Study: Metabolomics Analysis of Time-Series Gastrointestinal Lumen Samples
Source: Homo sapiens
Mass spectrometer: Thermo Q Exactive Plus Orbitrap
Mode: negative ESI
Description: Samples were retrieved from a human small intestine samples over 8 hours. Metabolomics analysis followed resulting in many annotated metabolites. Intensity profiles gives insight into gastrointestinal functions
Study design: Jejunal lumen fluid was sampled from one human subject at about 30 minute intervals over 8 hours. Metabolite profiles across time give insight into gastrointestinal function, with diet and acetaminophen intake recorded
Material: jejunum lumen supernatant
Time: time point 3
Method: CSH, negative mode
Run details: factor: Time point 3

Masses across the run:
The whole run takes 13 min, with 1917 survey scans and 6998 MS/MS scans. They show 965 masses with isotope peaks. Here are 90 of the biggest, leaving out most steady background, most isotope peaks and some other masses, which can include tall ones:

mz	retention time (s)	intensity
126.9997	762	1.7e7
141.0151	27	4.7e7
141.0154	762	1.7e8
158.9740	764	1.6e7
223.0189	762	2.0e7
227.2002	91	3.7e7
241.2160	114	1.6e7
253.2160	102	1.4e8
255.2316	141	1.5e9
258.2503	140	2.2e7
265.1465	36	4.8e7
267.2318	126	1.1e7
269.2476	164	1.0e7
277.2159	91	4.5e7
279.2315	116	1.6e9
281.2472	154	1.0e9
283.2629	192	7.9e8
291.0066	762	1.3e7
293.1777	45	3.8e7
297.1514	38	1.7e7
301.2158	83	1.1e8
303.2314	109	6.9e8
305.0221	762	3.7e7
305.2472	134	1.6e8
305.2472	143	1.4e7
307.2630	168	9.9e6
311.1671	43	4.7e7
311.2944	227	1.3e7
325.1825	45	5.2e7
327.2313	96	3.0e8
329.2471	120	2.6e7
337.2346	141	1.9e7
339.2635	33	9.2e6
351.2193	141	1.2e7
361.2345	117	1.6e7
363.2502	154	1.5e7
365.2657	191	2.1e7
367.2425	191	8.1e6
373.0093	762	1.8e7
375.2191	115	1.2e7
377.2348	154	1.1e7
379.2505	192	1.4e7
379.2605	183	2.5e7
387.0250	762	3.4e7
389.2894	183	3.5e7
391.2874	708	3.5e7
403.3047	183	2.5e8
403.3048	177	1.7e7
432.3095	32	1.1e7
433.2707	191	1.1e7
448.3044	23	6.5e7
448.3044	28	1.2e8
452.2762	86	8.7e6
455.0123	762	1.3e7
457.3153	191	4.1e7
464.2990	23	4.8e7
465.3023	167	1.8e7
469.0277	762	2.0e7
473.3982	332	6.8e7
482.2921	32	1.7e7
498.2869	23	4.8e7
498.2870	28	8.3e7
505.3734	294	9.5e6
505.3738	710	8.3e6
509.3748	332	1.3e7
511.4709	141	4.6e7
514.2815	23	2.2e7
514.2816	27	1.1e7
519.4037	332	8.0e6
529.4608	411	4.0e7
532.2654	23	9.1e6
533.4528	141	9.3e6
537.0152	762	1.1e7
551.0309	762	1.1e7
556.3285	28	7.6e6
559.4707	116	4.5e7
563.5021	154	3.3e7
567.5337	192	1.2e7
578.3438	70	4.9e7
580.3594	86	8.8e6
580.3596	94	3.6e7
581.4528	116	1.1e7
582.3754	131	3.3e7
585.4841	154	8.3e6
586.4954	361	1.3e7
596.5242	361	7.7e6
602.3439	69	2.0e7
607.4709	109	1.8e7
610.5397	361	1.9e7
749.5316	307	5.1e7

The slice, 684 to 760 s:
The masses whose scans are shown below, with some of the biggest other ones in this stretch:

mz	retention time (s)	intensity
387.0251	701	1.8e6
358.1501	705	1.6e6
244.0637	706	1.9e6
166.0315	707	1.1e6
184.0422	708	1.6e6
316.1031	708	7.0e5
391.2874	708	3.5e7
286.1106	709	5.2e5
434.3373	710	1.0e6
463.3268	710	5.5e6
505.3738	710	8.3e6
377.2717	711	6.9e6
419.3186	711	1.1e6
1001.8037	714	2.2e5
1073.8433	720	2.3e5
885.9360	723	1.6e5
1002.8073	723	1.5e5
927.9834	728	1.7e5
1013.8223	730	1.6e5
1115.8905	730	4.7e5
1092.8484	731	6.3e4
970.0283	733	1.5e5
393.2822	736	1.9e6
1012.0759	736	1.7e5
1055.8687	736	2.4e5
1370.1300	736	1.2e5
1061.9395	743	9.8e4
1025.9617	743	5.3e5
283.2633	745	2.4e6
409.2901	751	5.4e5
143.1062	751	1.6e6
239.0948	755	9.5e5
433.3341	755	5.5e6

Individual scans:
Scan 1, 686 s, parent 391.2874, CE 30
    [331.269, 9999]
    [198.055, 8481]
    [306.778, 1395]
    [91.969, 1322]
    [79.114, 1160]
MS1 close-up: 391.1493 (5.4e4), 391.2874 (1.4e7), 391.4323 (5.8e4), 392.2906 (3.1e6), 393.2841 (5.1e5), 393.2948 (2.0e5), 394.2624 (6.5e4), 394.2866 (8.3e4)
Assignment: Best ion formula, uncertain: C21H43O4S-. A better scan would help confirm this. Some main peaks are unassigned, so the spectrum may be mixed.

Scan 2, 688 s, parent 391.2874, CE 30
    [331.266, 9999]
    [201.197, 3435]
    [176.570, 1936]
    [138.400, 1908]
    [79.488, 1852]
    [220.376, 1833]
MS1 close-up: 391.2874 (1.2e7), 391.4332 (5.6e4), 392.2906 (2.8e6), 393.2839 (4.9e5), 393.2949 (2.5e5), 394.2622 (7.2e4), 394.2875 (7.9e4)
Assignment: Best ion formula, uncertain: C21H43O4S-. A better scan would help confirm this.

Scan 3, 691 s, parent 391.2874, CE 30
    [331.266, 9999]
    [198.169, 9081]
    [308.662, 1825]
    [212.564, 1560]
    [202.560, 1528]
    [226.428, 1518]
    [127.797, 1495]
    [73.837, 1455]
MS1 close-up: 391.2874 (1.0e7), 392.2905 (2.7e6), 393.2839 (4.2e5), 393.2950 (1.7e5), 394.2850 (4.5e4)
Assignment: Best ion formula, uncertain: C21H43O4S-. A better scan would help confirm this. Some main peaks are unassigned, so the spectrum may be mixed.

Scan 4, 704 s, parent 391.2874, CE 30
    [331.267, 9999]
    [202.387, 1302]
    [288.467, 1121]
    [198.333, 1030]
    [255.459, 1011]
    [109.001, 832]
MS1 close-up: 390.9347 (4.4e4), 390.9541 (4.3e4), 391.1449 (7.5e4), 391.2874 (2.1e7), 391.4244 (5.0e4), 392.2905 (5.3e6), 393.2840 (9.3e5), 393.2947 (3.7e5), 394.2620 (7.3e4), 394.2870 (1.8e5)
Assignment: Best ion formula, uncertain: C21H43O4S-. A better scan would help confirm this.

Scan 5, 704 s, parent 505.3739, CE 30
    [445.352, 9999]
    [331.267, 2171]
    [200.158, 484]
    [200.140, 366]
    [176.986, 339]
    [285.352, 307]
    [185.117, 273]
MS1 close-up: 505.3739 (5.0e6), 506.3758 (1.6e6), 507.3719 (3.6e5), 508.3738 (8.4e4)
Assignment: Best ion formula, uncertain: C27H53O8-. A better scan would help confirm this.
Peak assignments: m/z 445.352 C25H49O6- loss of C2H4O2

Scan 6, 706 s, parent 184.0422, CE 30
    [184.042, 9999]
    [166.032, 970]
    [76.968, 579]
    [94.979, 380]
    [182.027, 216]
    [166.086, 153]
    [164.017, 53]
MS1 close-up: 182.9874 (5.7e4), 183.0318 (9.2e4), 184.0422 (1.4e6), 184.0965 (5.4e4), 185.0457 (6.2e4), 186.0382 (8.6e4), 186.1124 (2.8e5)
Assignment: Best ion formula, uncertain: C8H10NO2S-. Another ion of the same compound would help confirm this.

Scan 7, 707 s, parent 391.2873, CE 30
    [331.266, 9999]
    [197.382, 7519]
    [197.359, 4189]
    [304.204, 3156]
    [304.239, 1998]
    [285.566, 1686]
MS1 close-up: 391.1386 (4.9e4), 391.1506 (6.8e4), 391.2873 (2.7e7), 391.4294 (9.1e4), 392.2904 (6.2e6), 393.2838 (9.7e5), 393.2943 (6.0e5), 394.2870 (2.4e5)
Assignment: Best ion formula, uncertain: C21H43O4S-. A better scan would help confirm this. Some main peaks are unassigned, so the spectrum may be mixed.

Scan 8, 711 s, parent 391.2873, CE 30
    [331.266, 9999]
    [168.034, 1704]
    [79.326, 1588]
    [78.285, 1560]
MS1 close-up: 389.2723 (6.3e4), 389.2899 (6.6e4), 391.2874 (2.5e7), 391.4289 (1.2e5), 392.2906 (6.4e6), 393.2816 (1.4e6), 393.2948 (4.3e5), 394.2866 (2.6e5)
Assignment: Best ion formula, uncertain: C21H43O4S-. A better scan would help confirm this.
Peak assignments: m/z 331.266 C19H39O2S- loss of C2H4O2

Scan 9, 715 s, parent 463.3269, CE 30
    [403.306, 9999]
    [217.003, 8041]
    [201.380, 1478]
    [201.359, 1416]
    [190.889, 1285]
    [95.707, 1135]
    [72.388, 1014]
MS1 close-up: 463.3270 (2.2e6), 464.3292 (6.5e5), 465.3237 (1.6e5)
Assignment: Best ion formula, uncertain: C24H47O8-. A better scan would help confirm this. Some main peaks are unassigned, so the spectrum may be mixed.

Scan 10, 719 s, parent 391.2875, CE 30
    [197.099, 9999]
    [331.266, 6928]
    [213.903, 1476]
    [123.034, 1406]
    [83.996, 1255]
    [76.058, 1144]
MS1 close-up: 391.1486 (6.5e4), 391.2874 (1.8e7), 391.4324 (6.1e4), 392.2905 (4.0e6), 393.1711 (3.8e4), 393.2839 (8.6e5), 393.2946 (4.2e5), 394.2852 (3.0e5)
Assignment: Losses from the precursor: C2H4O2 to 331.266. Tentative formulas, best first: C21H43O4S- 0.33.

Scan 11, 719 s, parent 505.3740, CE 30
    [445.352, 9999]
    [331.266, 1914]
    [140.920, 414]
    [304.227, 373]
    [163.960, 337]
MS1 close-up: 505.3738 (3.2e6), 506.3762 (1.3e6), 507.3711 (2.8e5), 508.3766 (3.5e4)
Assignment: The ion is C27H53O8-. A better scan would help confirm this.
Peak assignments: m/z 445.352 C25H49O6- loss of C2H4O2

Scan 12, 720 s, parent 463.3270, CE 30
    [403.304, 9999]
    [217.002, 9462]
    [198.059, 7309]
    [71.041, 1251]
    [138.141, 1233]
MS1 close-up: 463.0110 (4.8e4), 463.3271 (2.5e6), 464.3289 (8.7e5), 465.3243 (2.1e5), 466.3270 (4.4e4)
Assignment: Best ion formula, uncertain: C24H47O8-. A better scan would help confirm this. Some main peaks are unassigned, so the spectrum may be mixed.

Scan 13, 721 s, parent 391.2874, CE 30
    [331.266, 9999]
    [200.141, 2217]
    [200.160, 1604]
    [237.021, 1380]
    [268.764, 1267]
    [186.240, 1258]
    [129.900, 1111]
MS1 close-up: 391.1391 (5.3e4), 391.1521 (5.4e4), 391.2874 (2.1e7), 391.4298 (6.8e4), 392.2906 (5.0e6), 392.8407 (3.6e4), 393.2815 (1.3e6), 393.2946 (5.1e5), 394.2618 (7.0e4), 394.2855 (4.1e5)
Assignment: Losses from the precursor: C2H4O2 to 331.266. Tentative formulas, best first: C21H43O4S- 0.21.

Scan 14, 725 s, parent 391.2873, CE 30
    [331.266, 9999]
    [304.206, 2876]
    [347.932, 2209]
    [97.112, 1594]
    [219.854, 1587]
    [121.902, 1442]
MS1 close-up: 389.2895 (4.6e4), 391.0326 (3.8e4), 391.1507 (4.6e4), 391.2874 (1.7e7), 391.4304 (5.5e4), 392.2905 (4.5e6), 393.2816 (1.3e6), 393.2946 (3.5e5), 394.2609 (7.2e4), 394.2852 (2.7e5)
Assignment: Losses from the precursor: C2H4O2 to 331.266. Tentative formulas, best first: C21H43O4S- 0.13.

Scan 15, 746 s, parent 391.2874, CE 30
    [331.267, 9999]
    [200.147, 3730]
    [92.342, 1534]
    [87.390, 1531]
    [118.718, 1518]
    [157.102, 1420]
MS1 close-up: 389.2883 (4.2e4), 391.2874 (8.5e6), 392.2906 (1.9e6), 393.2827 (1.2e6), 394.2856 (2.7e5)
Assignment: Best ion formula, uncertain: C21H43O4S-. A better scan would help confirm this.
Peak assignments: m/z 331.267 C19H39O2S- loss of C2H4O2; m/z 157.102 C12H13-

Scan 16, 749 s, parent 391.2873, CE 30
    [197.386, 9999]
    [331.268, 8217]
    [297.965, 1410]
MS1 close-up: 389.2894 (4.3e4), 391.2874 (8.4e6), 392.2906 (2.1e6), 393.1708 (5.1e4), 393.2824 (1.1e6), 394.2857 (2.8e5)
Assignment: Best ion formula, uncertain: C21H43O4S-. A better scan would help confirm this. Some main peaks are unassigned, so the spectrum may be mixed.

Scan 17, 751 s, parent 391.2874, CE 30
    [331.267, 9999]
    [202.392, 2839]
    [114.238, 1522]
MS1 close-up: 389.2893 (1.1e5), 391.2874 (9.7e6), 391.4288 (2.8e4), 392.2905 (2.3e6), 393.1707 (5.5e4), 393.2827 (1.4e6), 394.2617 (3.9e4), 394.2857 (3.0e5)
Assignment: Best ion formula, uncertain: C21H43O4S-. A better scan would help confirm this.
Peak assignments: m/z 331.267 C19H39O2S- loss of C2H4O2

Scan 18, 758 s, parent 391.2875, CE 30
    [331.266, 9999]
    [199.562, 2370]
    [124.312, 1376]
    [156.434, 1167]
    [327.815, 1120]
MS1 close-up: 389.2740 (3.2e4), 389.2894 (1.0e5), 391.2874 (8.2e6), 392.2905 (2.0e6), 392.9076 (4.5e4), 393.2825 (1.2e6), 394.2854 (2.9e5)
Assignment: Best ion formula, uncertain: C21H43O4S-. A better scan would help confirm this.
Peak assignments: m/z 331.266 C19H39O2S- loss of C2H4O2

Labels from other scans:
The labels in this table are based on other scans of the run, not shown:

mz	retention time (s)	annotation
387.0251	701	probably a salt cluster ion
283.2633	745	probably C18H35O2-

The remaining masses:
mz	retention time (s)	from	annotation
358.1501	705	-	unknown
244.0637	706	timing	probably [M+CH3COO]- of the molecule that gives 184.0422 (tentatively C8H11NO2S)
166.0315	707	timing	probably [M-H-H2O]- of the molecule that gives 184.0422 (tentatively C8H11NO2S)
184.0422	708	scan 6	tentatively C8H10NO2S-, which with 244.0637 and 166.0315 fits [M-H]- of C8H11NO2S
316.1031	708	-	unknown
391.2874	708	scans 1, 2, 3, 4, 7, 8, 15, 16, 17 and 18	tentatively C21H43O4S- (the spectrum may be mixed)
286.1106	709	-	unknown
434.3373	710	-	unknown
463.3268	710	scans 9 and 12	tentatively C24H47O8- (the spectrum may be mixed)
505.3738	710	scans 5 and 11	tentatively C27H53O8-
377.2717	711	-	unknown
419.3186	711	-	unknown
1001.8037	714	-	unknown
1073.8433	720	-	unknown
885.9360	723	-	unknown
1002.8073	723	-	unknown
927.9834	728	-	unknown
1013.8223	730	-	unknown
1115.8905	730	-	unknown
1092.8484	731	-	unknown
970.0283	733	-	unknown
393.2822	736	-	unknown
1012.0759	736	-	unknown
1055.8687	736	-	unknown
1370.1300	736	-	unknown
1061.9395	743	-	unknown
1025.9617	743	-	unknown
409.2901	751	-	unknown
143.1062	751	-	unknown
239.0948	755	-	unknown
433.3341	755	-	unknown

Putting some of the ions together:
- At 708 s, 3 masses probably come from one molecule, C8H11NO2S: 184.0422 [M-H]-, 244.0637 [M+CH3COO]- and 166.0315 [M-H-H2O]-.